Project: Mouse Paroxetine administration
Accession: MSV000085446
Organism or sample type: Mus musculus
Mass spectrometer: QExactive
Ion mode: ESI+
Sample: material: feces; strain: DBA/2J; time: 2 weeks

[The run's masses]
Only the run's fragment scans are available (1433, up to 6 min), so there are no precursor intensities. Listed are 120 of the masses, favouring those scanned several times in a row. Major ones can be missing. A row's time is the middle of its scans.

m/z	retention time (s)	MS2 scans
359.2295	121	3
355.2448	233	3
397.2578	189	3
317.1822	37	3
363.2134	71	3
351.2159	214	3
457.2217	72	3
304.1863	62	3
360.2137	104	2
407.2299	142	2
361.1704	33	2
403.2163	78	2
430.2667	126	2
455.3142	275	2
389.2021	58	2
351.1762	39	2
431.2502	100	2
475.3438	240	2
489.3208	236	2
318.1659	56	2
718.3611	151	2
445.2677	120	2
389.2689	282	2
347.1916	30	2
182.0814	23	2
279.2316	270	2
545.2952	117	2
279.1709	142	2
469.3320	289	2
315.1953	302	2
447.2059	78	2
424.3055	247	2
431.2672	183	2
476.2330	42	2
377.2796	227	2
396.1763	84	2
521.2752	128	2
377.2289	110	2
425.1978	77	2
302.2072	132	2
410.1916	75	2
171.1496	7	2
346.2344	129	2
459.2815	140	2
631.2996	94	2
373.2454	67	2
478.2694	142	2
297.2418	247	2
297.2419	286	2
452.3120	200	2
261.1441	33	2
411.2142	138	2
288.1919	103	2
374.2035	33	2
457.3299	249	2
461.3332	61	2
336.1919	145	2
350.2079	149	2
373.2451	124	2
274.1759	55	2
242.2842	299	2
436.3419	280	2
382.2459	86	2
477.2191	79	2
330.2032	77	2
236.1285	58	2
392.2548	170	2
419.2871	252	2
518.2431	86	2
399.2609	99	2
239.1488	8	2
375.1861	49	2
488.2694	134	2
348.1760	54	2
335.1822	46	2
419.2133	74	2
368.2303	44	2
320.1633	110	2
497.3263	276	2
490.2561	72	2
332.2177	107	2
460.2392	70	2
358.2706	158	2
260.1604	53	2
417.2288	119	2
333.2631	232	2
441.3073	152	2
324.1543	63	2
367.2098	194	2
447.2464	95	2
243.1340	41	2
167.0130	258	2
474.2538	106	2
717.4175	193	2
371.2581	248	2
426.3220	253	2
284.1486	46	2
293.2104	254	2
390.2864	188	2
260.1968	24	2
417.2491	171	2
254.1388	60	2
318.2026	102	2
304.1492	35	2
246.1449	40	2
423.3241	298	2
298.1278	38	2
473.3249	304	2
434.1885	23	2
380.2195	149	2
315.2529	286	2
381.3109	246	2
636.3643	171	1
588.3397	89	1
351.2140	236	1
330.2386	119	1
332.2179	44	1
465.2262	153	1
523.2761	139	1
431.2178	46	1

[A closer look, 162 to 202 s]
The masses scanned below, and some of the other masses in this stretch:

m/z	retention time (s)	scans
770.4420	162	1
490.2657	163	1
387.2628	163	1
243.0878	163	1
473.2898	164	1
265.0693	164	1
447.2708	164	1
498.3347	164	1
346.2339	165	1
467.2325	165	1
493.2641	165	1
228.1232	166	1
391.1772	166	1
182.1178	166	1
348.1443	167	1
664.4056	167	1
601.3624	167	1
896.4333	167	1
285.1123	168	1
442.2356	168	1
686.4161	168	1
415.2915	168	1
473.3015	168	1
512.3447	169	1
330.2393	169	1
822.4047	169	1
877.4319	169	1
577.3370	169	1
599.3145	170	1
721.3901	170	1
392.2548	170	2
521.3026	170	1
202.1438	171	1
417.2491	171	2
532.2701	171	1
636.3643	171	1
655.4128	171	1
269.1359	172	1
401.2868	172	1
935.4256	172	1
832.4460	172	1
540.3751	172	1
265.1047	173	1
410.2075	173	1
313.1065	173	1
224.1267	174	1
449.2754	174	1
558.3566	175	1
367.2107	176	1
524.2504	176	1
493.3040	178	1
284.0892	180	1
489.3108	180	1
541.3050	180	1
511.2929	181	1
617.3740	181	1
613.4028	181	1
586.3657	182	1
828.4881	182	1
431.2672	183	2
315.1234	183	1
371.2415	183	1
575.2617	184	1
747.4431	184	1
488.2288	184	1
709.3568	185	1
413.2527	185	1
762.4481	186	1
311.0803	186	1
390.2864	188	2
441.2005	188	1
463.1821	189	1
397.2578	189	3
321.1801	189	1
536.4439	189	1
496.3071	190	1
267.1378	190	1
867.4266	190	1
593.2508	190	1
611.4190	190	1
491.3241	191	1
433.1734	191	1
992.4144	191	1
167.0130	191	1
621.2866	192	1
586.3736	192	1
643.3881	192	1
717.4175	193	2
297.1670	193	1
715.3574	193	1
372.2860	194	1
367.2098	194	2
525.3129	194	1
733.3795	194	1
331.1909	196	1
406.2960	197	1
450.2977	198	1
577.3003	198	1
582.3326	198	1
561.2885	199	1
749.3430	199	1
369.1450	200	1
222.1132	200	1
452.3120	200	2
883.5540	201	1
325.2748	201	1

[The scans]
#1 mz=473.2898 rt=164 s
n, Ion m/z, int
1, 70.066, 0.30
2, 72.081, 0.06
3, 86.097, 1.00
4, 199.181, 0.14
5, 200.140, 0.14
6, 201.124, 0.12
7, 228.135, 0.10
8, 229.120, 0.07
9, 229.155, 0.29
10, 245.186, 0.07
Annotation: By mass alone: 86.097 C5H12N+, 72.081 C4H10N+, 70.066 C4H8N+. Often a marker: 86.097 (leucine or isoleucine immonium), 70.066 (proline immonium); isomers are possible. No confident formula. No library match.

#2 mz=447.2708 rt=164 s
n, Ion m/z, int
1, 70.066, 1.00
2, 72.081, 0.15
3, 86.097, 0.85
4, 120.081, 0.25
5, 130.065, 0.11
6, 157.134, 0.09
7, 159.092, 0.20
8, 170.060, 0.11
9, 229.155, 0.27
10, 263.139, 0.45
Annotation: By mass alone: 159.092 C10H11N2+, 130.065 C9H8N+, 86.097 C5H12N+, 72.081 C4H10N+, 70.066 C4H8N+. Often a marker: 159.092 (tryptophan immonium), 86.097 (leucine or isoleucine immonium), 70.066 (proline immonium); isomers are possible. No confident formula. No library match.

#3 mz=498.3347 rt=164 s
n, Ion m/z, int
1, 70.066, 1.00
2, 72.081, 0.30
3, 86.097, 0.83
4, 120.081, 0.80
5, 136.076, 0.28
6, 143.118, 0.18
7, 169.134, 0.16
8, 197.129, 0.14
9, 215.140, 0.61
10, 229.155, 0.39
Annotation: By mass alone: 86.097 C5H12N+, 72.081 C4H10N+, 70.066 C4H8N+. Often a marker: 86.097 (leucine or isoleucine immonium), 70.066 (proline immonium); isomers are possible. No confident formula. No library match.

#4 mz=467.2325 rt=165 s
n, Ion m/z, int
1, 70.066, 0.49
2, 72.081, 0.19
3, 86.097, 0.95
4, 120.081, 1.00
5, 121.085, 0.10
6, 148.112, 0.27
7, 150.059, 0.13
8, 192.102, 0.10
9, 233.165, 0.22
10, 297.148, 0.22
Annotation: Ion C22H35N4O5S+, likely [M+H]+ of C22H34N4O5S; structure open.
Peak assignments: 70.066: C4H8N+ | 72.081: C4H10N+ | 86.097: C5H12N+ | 148.112: C10H14N+ | 150.059: C5H12NO2S+ | 192.102: C11H14NO2+ | 233.165: C14H21N2O+

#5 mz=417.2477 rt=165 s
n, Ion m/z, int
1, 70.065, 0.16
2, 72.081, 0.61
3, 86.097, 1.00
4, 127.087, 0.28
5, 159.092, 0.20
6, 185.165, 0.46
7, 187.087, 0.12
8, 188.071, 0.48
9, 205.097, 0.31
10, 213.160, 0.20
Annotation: Tentatively CC(C)CC(NC(=O)C(N)C(C)C)C(=O)NC(Cc1c[nH]c2ccccc12)C(=O)O or a related isomer (C22H32N4O4, [M+H]+). Likely class: Polypeptides.
Chance of each structure for C22H32N4O4 [M+H]+: CC(C)CC(NC(=O)C(N)C(C)C)C(=O)NC(Cc1c[nH]c2ccccc12)C(=O)O 0.14 | CCC(C)C(NC(=O)C(N)C(C)C)C(=O)NC(Cc1c[nH]c2ccccc12)C(=O)O 0.05 | not listed 0.81
Peak assignments: 70.065: C4H8N+ | 72.081: C4H10N+ | 86.097: C5H12N+ | 127.087: C6H11N2O+ | 159.092: C10H11N2+ | 185.165: C10H21N2O+ | 187.087: C11H11N2O+ | 188.071: C11H10NO2+ | 205.097: C11H13N2O2+ | 213.160: C11H21N2O2+

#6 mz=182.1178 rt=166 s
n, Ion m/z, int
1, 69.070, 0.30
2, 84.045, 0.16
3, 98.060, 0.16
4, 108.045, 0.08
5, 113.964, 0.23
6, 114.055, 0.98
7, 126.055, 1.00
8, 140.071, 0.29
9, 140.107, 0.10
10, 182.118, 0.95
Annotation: Ion C10H16NO2+, likely [M+H]+ of C10H15NO2; structure open.
Peak assignments: 69.070: C5H9+ | 84.045: C4H6NO+ loss of C6H10O | 98.060: C5H8NO+ loss of C5H8O | 108.045: C6H6NO+ loss of C4H10O | 114.055: C5H8NO2+ loss of C5H8 | 126.055: C6H8NO2+ loss of C4H8 | 140.071: C7H10NO2+ loss of C3H6 | 140.107: C8H14NO+ loss of C2H2O | 182.118: precursor

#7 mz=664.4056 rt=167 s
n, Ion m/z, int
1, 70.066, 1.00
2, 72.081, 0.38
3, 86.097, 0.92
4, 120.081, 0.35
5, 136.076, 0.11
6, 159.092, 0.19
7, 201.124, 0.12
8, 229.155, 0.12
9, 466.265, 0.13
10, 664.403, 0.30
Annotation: Ion C30H55N7NaO8+, likely [M+Na]+ of C30H55N7O8; structure open. Likely class: Carboxylic acids and derivatives. This ion alone may not settle the call.
Peak assignments: 70.066: C4H8N+ | 72.081: C4H10N+ | 86.097: C5H12N+ | 136.076: C8H10NO+ | 159.092: C10H11N2+ | 201.124: C9H17N2O3+ | 664.403: precursor

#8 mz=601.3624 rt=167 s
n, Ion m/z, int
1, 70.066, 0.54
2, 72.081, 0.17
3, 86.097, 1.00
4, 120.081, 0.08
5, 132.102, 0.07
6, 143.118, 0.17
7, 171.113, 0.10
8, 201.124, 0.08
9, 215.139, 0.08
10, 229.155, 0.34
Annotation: By mass alone: 86.097 C5H12N+, 72.081 C4H10N+, 70.066 C4H8N+. Often a marker: 86.097 (leucine or isoleucine immonium), 70.066 (proline immonium); isomers are possible. No confident formula. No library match.

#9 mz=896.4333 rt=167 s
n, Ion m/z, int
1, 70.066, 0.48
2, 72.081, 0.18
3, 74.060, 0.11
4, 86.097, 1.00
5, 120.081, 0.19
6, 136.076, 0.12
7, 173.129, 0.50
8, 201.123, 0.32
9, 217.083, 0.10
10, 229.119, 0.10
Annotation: Best ion formula, uncertain: C39H62N9O15+.
Peak assignments: 70.066: C4H8N+ | 72.081: C4H10N+ | 74.060: C3H8NO+ | 86.097: C5H12N+ | 136.076: C8H10NO+ | 173.129: C8H17N2O2+ | 201.123: C9H17N2O3+

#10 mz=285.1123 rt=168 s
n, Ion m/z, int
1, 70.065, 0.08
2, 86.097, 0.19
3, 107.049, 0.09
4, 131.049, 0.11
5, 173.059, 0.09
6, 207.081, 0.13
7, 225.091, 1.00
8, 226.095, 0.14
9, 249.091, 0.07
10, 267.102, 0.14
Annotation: Mass differences fit H2O to 267.102, C2H4O2 to 225.091. By mass alone: 86.097 C5H12N+, 70.065 C4H8N+. Often a marker: 86.097 (leucine or isoleucine immonium); isomers are possible. No confident formula. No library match.

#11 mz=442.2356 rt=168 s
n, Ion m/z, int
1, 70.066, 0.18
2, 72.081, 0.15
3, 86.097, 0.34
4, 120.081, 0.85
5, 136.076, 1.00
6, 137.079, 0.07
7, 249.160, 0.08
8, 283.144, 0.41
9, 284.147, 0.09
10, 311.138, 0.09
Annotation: Ion C24H32N3O5+, likely [M+H]+ of C24H31N3O5; structure open. Likely class: Carboxylic acids and derivatives.
Chance of each structure for C24H31N3O5 [M+H]+: Tyr-Phe-Leu, CC(C)CC(NC(=O)C(Cc1ccccc1)NC(=O)C(N)Cc1ccc(O)cc1)C(=O)O 0.09 | Phe-Tyr-Leu, CC(C)CC(NC(=O)C(Cc1ccc(O)cc1)NC(=O)C(N)Cc1ccccc1)C(=O)O 0.08 | Phe-Tyr-Ile, CCC(C)C(NC(=O)C(Cc1ccc(O)cc1)NC(=O)C(N)Cc1ccccc1)C(=O)O 0.06 | Tyr-Phe-Ile, CCC(C)C(NC(=O)C(Cc1ccccc1)NC(=O)C(N)Cc1ccc(O)cc1)C(=O)O 0.04 | not listed 0.73
Peak assignments: 70.066: C4H8N+ | 72.081: C4H10N+ | 86.097: C5H12N+ | 136.076: C8H10NO+ | 249.160: C14H21N2O2+ | 283.144: C17H19N2O2+ | 311.138: C18H19N2O3+

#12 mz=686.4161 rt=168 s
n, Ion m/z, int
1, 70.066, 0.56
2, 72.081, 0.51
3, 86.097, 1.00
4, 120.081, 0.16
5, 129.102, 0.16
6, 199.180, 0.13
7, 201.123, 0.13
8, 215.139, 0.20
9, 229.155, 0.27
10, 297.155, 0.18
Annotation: By mass alone: 86.097 C5H12N+, 72.081 C4H10N+, 70.066 C4H8N+. Often a marker: 86.097 (leucine or isoleucine immonium), 70.066 (proline immonium); isomers are possible. No confident formula. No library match.

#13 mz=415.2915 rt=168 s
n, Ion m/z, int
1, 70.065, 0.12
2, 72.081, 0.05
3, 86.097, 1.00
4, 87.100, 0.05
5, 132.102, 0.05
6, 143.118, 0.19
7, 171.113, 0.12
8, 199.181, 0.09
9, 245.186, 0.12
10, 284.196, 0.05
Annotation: Tentatively CC(C)CC(NC(=O)C(CC(C)C)NC(=O)C(NC(=O)C(C)N)C(C)C)C(=O)O or a related isomer (C20H38N4O5, [M+H]+). Likely class: Polypeptides.
Peak assignments: 70.065: C4H8N+ | 72.081: C4H10N+ | 86.097: C5H12N+ | 132.102: C6H14NO2+ | 143.118: C7H15N2O+ | 171.113: C8H15N2O2+ | 199.181: C11H23N2O+ | 245.186: C12H25N2O3+ | 284.196: C14H26N3O3+

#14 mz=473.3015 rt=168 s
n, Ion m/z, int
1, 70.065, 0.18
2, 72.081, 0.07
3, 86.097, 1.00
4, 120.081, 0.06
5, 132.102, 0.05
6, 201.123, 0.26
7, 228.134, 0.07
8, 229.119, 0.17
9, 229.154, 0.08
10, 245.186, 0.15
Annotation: By mass alone: 86.097 C5H12N+, 72.081 C4H10N+, 70.065 C4H8N+. Often a marker: 86.097 (leucine or isoleucine immonium), 70.065 (proline immonium); isomers are possible. Formula candidates: C27H41N2O5+ 0.27. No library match.

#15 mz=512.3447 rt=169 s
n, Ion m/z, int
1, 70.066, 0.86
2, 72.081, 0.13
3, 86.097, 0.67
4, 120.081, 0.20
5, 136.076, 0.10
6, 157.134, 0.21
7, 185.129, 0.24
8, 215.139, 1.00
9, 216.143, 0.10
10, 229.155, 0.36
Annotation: Best ion formula, uncertain: C25H46N5O6+.
Peak assignments: 70.066: C4H8N+ | 72.081: C4H10N+ | 86.097: C5H12N+ | 136.076: C8H10NO+ | 157.134: C8H17N2O+ | 185.129: C9H17N2O2+ | 215.139: C10H19N2O3+ | 229.155: C11H21N2O3+

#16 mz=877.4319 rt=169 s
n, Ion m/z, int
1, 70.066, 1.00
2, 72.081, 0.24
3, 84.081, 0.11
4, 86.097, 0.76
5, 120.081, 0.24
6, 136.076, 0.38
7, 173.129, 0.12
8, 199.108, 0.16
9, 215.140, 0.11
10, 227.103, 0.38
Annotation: Best ion formula, uncertain: C40H61N8O14+.
Peak assignments: 70.066: C4H8N+ | 72.081: C4H10N+ | 84.081: C5H10N+ | 86.097: C5H12N+ | 136.076: C8H10NO+ | 173.129: C8H17N2O2+ | 199.108: C9H15N2O3+ | 215.140: C10H19N2O3+

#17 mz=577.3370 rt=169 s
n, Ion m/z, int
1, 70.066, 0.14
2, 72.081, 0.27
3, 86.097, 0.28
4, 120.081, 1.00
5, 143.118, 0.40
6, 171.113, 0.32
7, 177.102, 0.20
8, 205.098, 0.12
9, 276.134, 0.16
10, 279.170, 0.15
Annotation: Ion C28H45N6O7+, likely [M+H]+ of C28H44N6O7; structure open.
Peak assignments: 70.066: C4H8N+ | 72.081: C4H10N+ | 86.097: C5H12N+ | 143.118: C7H15N2O+ | 171.113: C8H15N2O2+ | 177.102: C10H13N2O+ | 205.098: C11H13N2O2+ | 276.134: C14H18N3O3+ | 279.170: C15H23N2O3+

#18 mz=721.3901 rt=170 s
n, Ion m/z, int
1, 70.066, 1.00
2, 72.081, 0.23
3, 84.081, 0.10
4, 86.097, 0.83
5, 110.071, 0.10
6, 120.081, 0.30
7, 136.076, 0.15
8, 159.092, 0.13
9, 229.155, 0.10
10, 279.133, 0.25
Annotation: By mass alone: 159.092 C10H11N2+, 136.076 C8H10NO+, 86.097 C5H12N+, 84.081 C5H10N+, 72.081 C4H10N+, 70.066 C4H8N+. Often a marker: 86.097 (leucine or isoleucine immonium), 70.066 (proline immonium); isomers are possible. No confident formula. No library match.

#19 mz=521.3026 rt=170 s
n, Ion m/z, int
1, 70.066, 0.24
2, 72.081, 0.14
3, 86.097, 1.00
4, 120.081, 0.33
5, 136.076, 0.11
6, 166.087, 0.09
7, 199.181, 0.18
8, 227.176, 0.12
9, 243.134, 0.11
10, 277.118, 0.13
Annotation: By mass alone: 86.097 C5H12N+, 72.081 C4H10N+, 70.066 C4H8N+. Often a marker: 86.097 (leucine or isoleucine immonium), 70.066 (proline immonium); isomers are possible. No confident formula. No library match.

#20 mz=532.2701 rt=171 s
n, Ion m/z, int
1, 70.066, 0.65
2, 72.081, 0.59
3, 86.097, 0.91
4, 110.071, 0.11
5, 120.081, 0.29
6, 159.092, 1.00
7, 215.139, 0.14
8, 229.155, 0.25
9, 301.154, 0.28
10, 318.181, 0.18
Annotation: By mass alone: 159.092 C10H11N2+, 86.097 C5H12N+, 72.081 C4H10N+, 70.066 C4H8N+. Often a marker: 159.092 (tryptophan immonium), 86.097 (leucine or isoleucine immonium), 70.066 (proline immonium); isomers are possible. No confident formula. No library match.

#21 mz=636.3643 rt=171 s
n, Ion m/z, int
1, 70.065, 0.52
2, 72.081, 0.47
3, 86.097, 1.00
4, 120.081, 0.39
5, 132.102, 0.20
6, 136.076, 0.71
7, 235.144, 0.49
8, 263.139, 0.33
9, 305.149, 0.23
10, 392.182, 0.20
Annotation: By mass alone: 86.097 C5H12N+, 72.081 C4H10N+, 70.065 C4H8N+. Often a marker: 86.097 (leucine or isoleucine immonium), 70.065 (proline immonium); isomers are possible. No confident formula. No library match.

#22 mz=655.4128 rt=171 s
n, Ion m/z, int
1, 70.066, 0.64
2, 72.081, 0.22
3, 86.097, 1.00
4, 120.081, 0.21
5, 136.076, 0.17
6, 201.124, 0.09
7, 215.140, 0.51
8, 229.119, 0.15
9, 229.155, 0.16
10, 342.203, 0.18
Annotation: By mass alone: 86.097 C5H12N+, 72.081 C4H10N+, 70.066 C4H8N+. Often a marker: 86.097 (leucine or isoleucine immonium), 70.066 (proline immonium); isomers are possible. No confident formula. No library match.

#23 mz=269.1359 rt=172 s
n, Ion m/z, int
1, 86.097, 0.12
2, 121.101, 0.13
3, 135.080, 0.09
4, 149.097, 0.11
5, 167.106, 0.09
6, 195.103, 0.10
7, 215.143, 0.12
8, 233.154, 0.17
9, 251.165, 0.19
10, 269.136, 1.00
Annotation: By mass alone: 86.097 C5H12N+. Often a marker: 86.097 (leucine or isoleucine immonium); isomers are possible. No confident formula. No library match.

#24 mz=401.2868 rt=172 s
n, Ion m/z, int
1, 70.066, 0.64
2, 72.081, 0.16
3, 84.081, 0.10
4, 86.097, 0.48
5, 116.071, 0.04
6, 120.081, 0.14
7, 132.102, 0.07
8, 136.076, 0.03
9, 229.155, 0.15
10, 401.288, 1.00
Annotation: Likely isoleucylleucylarginine, CCC(C)C(N)C(=O)NC(CC(C)C)C(=O)NC(CCCN=C(N)N)C(=O)O or a close isomer (C18H36N6O4, [M+H]+). Likely class: Polypeptides.
Peak assignments: 70.066: C4H8N+ | 72.081: C4H10N+ | 84.081: C5H10N+ | 86.097: C5H12N+ | 116.071: C5H10NO2+ | 132.102: C6H14NO2+ | 136.076: C8H10NO+ | 229.155: C11H21N2O3+ | 401.288: precursor

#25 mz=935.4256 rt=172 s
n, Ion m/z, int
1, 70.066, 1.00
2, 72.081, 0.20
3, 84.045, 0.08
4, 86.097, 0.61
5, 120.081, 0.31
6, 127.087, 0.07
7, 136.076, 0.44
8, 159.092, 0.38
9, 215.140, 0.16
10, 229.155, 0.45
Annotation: Best ion formula, uncertain: C44H59N10O13+.
Peak assignments: 70.066: C4H8N+ | 72.081: C4H10N+ | 84.045: C4H6NO+ | 86.097: C5H12N+ | 127.087: C6H11N2O+ | 136.076: C8H10NO+ | 159.092: C10H11N2+ | 215.140: C10H19N2O3+ | 229.155: C11H21N2O3+

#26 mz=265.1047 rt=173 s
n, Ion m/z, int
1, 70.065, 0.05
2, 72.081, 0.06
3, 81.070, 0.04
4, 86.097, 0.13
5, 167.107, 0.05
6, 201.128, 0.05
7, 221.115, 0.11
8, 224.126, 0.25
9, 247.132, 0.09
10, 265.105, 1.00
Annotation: Mass differences fit CO2 to 221.115. By mass alone: 86.097 C5H12N+, 81.070 C6H9+, 72.081 C4H10N+, 70.065 C4H8N+. Often a marker: 86.097 (leucine or isoleucine immonium), 70.065 (proline immonium); isomers are possible. No confident formula. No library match.

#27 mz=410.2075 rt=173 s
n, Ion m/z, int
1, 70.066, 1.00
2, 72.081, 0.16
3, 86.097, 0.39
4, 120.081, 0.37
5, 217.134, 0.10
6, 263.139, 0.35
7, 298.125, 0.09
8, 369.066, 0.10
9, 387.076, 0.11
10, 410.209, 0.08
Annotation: By mass alone: 86.097 C5H12N+, 72.081 C4H10N+, 70.066 C4H8N+. Often a marker: 86.097 (leucine or isoleucine immonium), 70.066 (proline immonium); isomers are possible. Formula candidates: C23H28N3O4+ 0.39. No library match.

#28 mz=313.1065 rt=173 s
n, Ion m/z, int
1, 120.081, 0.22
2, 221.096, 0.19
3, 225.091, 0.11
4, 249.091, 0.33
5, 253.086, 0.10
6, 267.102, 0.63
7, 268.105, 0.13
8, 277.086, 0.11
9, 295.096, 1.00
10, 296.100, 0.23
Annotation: Mass differences fit H2O to 295.096, 2 H2O to 277.086, CH2O2 to 267.102, CH2O2 + H2O to 249.091. Formula candidates: C10H21N2O7S+ 0.19. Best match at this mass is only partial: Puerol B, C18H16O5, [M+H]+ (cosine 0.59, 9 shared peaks).

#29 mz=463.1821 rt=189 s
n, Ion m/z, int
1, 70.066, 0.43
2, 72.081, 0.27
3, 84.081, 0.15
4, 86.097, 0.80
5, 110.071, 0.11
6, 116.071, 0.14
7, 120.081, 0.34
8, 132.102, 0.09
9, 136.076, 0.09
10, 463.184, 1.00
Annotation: [M+Na]+ of C24H28N2O6, probably Diferuloyl putrescine, COc1cc(C=CC(=O)NCCCCNC(=O)C=Cc2ccc(O)c(OC)c2)ccc1O. Likely class: Cinnamic acids and derivatives. This ion alone may not settle the call.
Peak assignments: 70.066: C4H8N+ | 72.081: C4H10N+ | 84.081: C5H10N+ | 86.097: C5H12N+ | 116.071: C5H10NO2+ | 132.102: C6H14NO2+ | 136.076: C8H10NO+ | 463.184: precursor

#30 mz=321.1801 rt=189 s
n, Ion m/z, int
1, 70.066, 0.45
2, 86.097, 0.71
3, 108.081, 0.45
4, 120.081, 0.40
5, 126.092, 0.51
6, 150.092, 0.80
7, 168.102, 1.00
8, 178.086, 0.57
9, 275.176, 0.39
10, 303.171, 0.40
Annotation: Ion C17H25N2O4+, likely [M+H]+ of C17H24N2O4; structure open. A better scan would help confirm this.
Peak assignments: 70.066: C4H8N+ | 86.097: C5H12N+ | 108.081: C7H10N+ | 126.092: C7H12NO+ | 150.092: C9H12NO+ | 168.102: C9H14NO2+ | 178.086: C10H12NO2+ | 275.176: C16H23N2O2+ loss of CH2O2 | 303.171: C17H23N2O3+ loss of H2O

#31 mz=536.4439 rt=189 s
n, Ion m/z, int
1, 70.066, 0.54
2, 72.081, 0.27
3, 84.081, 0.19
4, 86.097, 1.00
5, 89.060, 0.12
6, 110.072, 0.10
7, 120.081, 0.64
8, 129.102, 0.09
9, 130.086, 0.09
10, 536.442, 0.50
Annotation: Ion C31H58N3O4+, likely [M+H]+ of C31H57N3O4; structure open.
Peak assignments: 70.066: C4H8N+ | 72.081: C4H10N+ | 84.081: C5H10N+ | 86.097: C5H12N+ | 110.072: C5H8N3+ | 130.086: C6H12NO2+ | 536.442: precursor

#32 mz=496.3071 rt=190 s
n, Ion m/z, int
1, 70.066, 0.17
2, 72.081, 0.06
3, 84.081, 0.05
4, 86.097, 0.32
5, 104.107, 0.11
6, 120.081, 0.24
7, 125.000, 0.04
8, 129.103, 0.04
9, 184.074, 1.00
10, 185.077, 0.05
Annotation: Ion C23H47NO8P+, likely [M+H]+ of C23H46NO8P; structure open. Likely class: Glycerophospholipids.
Peak assignments: 70.066: C4H8N+ | 72.081: C4H10N+ | 84.081: C5H10N+ | 86.097: C5H12N+ | 104.107: C5H14NO+ | 125.000: C2H6O4P+ | 184.074: C5H15NO4P+

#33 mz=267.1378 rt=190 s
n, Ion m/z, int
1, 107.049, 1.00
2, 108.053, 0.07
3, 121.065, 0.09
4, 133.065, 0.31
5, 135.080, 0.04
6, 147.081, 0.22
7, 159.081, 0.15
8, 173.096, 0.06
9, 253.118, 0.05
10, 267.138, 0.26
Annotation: Ion C18H19O2+, likely [M+H]+ of C18H18O2; structure open.
Chance of each structure for C18H18O2 [M+H]+: 4b,5,6,10b,11,12-hexahydrochrysene-2,8-diol, Oc1ccc2c(c1)CCC1c3ccc(O)cc3CCC21 0.08 | Oc1ccc2c(c1)CCC1(C2)Cc2ccc(O)cc2C1 0.05 | Oc1ccc2c(c1)CC1(CC2)Cc2ccc(O)cc2C1 0.04 | not listed 0.83
Peak assignments: 107.049: C7H7O+ | 121.065: C8H9O+ | 133.065: C9H9O+ | 147.081: C10H11O+ | 159.081: C11H11O+ | 173.096: C12H13O+ loss of C6H6O | 267.138: precursor

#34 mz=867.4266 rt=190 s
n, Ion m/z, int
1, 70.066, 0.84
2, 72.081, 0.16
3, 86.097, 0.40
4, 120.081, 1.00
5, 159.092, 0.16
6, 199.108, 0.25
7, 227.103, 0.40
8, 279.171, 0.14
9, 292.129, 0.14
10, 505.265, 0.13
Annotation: Best ion formula, uncertain: C42H59N8O12+.
Peak assignments: 70.066: C4H8N+ | 72.081: C4H10N+ | 86.097: C5H12N+ | 159.092: C10H11N2+ | 199.108: C9H15N2O3+ | 279.171: C15H23N2O3+

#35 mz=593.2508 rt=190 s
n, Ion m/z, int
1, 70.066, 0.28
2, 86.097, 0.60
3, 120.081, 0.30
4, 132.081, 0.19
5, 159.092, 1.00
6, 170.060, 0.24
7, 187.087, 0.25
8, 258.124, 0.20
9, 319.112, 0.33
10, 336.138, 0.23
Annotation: Ion C30H37N6O5S+, likely [M+H]+ of C30H36N6O5S; structure open.
Chance of each structure for C30H36N6O5S [M+H]+: CSCCC(NC(=O)C(Cc1c[nH]c2ccccc12)NC(=O)C(Cc1c[nH]c2ccccc12)NC(=O)C(C)N)C(=O)O (in silico) 0.09 | CSCCC(NC(=O)C(Cc1c[nH]c2ccccc12)NC(=O)C(C)NC(=O)C(N)Cc1c[nH]c2ccccc12)C(=O)O (in silico) 0.06 | not listed 0.85
Peak assignments: 70.066: C4H8N+ | 86.097: C5H12N+ | 132.081: C9H10N+ | 159.092: C10H11N2+ | 187.087: C11H11N2O+

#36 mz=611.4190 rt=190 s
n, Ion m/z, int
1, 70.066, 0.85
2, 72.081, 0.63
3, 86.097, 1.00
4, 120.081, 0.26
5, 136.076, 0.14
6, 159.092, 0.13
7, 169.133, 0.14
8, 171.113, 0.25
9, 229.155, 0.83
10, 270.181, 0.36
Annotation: By mass alone: 159.092 C10H11N2+, 86.097 C5H12N+, 72.081 C4H10N+, 70.066 C4H8N+. Often a marker: 86.097 (leucine or isoleucine immonium), 70.066 (proline immonium); isomers are possible. No confident formula. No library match.

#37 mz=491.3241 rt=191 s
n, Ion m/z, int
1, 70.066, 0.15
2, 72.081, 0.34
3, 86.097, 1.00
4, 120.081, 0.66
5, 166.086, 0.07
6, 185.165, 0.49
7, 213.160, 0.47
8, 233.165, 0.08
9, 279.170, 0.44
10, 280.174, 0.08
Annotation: Tentatively CC(C)CC(N)C(=O)NC(CC(C)C)C(=O)NC(C(=O)NC(Cc1ccccc1)C(=O)O)C(C)C or a related isomer (C26H42N4O5, [M+H]+). Likely class: Polypeptides.
Peak assignments: 70.066: C4H8N+ | 72.081: C4H10N+ | 86.097: C5H12N+ | 166.086: C9H12NO2+ | 185.165: C10H21N2O+ | 213.160: C11H21N2O2+ | 233.165: C14H21N2O+ | 279.170: C15H23N2O3+

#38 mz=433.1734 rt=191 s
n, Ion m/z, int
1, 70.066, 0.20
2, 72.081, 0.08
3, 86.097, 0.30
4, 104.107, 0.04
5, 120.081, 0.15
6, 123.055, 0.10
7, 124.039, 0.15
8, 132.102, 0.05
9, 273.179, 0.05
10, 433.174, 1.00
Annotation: [M+Na]+ of C23H26N2O5; best candidate, uncertain: COc1cc(C=CC(=O)NCCCCNC(=O)C=Cc2ccc(O)cc2)ccc1O. Likely class: Cinnamic acids and derivatives. This ion alone may not settle the call.
Peak assignments: 70.066: C4H8N+ | 72.081: C4H10N+ | 86.097: C5H12N+ | 104.107: C5H14NO+ | 123.055: C6H7N2O+ | 124.039: C6H6NO2+ | 132.102: C6H14NO2+ | 433.174: precursor

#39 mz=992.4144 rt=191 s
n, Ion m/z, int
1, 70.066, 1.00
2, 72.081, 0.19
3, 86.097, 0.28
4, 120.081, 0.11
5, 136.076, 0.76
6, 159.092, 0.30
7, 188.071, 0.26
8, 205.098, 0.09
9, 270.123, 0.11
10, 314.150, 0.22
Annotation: Likely Legumenin, CC(C)C1NC(=O)C2NC(=O)C(Cc3ccc(O)cc3)NC(=O)C3CCCN3C(=O)C3CC(Oc4ccc(cc4)CC(NC1=O)C(=O)NC(C(C)O)C(=O)NC(C(=O)O)Cc1cn2c2ccccc12)C(=O)N3 or a close isomer (C50H57N9O13, [M+H]+).
Chance of each structure for C50H57N9O13 [M+H]+: Legumenin, CC(C)C1NC(=O)C2NC(=O)C(Cc3ccc(O)cc3)NC(=O)C3CCCN3C(=O)C3CC(Oc4ccc(cc4)CC(NC1=O)C(=O)NC(C(C)O)C(=O)NC(C(=O)O)Cc1cn2c2ccccc12)C(=O)N3 0.38 | not listed 0.62
Peak assignments: 70.066: C4H8N+ | 72.081: C4H10N+ | 86.097: C5H12N+ | 136.076: C8H10NO+ | 159.092: C10H11N2+ | 188.071: C11H10NO2+ | 205.098: C11H13N2O2+ | 314.150: C17H20N3O3+

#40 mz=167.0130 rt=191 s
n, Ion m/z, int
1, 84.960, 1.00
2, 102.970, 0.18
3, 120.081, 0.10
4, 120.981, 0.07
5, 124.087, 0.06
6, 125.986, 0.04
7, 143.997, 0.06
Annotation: Likely inorganic or metal-containing ion.

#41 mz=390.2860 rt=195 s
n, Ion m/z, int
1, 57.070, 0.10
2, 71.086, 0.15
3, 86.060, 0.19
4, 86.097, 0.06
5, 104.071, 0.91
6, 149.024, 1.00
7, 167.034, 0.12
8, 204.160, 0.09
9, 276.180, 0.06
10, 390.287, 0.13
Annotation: Best ion formula, uncertain: C20H40NO6+. The call may need more than this one scan.
Peak assignments: 57.070: C4H9+ | 71.086: C5H11+ | 149.024: C8H5O3+ | 167.034: C8H7O4+ | 204.160: C10H22NO3+ | 276.180: C13H26NO5+ | 390.287: precursor

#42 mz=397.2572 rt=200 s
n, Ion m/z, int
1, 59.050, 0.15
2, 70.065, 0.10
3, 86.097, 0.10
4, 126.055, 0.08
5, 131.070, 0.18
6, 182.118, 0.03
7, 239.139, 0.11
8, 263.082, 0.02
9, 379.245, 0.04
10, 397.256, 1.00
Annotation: By mass alone: 86.097 C5H12N+, 70.065 C4H8N+, 59.050 C3H7O+. Often a marker: 86.097 (leucine or isoleucine immonium), 70.065 (proline immonium); isomers are possible. No confident formula. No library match.

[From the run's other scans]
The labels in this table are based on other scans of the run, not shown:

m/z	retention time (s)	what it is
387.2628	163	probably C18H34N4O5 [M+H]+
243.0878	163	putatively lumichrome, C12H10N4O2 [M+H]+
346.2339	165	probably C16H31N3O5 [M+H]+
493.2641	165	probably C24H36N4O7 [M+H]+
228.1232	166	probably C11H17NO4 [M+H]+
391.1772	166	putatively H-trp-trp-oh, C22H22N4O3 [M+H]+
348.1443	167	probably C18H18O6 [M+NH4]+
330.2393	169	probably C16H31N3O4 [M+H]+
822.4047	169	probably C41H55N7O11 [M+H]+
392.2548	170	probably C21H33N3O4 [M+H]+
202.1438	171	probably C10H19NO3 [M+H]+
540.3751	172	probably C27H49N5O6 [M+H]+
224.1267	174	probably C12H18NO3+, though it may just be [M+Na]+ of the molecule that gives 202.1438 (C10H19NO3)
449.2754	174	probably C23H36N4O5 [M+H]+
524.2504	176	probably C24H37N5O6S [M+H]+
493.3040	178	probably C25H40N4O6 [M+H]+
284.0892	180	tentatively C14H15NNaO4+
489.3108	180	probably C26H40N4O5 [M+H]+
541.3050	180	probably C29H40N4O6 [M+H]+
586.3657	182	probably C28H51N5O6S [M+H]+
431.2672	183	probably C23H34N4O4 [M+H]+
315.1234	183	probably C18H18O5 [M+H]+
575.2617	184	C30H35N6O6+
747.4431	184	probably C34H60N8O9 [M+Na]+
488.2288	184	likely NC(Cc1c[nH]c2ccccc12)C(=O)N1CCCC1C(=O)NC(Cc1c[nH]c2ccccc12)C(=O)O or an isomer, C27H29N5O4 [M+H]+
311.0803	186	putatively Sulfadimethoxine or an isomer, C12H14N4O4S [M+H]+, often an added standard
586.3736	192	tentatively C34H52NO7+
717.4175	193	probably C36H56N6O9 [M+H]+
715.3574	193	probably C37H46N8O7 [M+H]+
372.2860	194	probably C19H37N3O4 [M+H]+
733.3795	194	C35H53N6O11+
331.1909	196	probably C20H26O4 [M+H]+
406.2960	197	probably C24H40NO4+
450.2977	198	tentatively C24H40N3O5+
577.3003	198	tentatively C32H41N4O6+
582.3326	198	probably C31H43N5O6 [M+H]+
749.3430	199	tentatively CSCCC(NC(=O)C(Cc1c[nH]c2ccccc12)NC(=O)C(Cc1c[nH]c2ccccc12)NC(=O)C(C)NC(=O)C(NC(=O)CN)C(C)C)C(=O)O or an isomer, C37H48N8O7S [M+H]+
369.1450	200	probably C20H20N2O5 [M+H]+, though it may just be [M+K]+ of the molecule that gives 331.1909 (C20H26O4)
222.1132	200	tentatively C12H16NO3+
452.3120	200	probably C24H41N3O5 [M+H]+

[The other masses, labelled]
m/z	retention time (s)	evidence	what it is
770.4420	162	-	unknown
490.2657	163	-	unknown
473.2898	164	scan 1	unknown
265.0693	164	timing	probably [M+Na]+ of the molecule that gives 243.0878 (putatively lumichrome)
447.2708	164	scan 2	unknown
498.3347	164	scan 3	unknown
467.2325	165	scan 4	probably C22H34N4O5S [M+H]+
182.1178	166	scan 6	probably C10H15NO2 [M+H]+
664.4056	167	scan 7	probably C30H55N7O8 [M+Na]+
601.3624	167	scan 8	unknown
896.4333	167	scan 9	tentatively C39H62N9O15+
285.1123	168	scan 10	unknown
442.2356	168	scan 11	probably C24H31N3O5 [M+H]+
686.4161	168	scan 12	unknown
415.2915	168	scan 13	tentatively CC(C)CC(NC(=O)C(CC(C)C)NC(=O)C(NC(=O)C(C)N)C(C)C)C(=O)O or an isomer, C20H38N4O5 [M+H]+
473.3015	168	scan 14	unknown
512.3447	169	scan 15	tentatively C25H46N5O6+
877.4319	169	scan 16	tentatively C40H61N8O14+
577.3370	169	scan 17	probably C28H44N6O7 [M+H]+
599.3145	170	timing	probably [M+Na]+ of the molecule that gives 577.3370 (C28H44N6O7)
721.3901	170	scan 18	unknown
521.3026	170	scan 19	unknown
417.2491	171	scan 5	tentatively CC(C)CC(NC(=O)C(N)C(C)C)C(=O)NC(Cc1c[nH]c2ccccc12)C(=O)O or an isomer, C22H32N4O4 [M+H]+
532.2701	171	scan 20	unknown
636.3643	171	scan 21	unknown
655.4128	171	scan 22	unknown
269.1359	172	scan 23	unknown
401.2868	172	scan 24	likely isoleucylleucylarginine or an isomer, C18H36N6O4 [M+H]+
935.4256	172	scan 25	tentatively C44H59N10O13+
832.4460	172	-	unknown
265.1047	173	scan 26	unknown
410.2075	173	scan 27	unknown
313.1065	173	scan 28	unknown
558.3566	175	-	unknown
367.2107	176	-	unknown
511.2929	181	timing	probably [M+Na]+ of the molecule that gives 489.3108 (C26H40N4O5)
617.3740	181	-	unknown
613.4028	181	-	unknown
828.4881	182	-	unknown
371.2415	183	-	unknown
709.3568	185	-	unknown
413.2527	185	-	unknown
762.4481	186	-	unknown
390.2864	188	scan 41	tentatively C20H40NO6+
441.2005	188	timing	probably [M+H]+ of the molecule that gives 463.1821 (likely Diferuloyl putrescine)
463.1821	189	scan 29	likely Diferuloyl putrescine, C24H28N2O6 [M+Na]+
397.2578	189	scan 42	unknown
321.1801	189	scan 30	probably C17H24N2O4 [M+H]+
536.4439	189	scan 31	probably C31H57N3O4 [M+H]+
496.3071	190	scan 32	probably C23H46NO8P [M+H]+
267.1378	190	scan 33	probably C18H18O2 [M+H]+
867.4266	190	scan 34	tentatively C42H59N8O12+
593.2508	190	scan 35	probably C30H36N6O5S [M+H]+
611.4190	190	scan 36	unknown
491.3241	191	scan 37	tentatively CC(C)CC(N)C(=O)NC(CC(C)C)C(=O)NC(C(=O)NC(Cc1ccccc1)C(=O)O)C(C)C or an isomer, C26H42N4O5 [M+H]+
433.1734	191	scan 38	tentatively COc1cc(C=CC(=O)NCCCCNC(=O)C=Cc2ccc(O)cc2)ccc1O, C23H26N2O5 [M+Na]+
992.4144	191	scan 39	likely Legumenin or an isomer, C50H57N9O13 [M+H]+
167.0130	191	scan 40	probably an inorganic or metal-containing ion
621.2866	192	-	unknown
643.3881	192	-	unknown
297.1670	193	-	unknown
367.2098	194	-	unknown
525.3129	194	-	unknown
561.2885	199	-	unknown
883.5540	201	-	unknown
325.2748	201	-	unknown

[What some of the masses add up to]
- At 163 s, 2 masses probably come from one molecule, putatively lumichrome (C12H10N4O2): 243.0878 [M+H]+ and 265.0693 [M+Na]+.
- At 169 s, 2 masses probably come from one molecule, C28H44N6O7: 577.3370 [M+H]+ and 599.3145 [M+Na]+.
- At 180 s, 2 masses probably come from one molecule, C26H40N4O5: 489.3108 [M+H]+ and 511.2929 [M+Na]+.
- At 189 s, 2 masses probably come from one molecule, likely Diferuloyl putrescine (C24H28N2O6): 463.1821 [M+Na]+ and 441.2005 [M+H]+.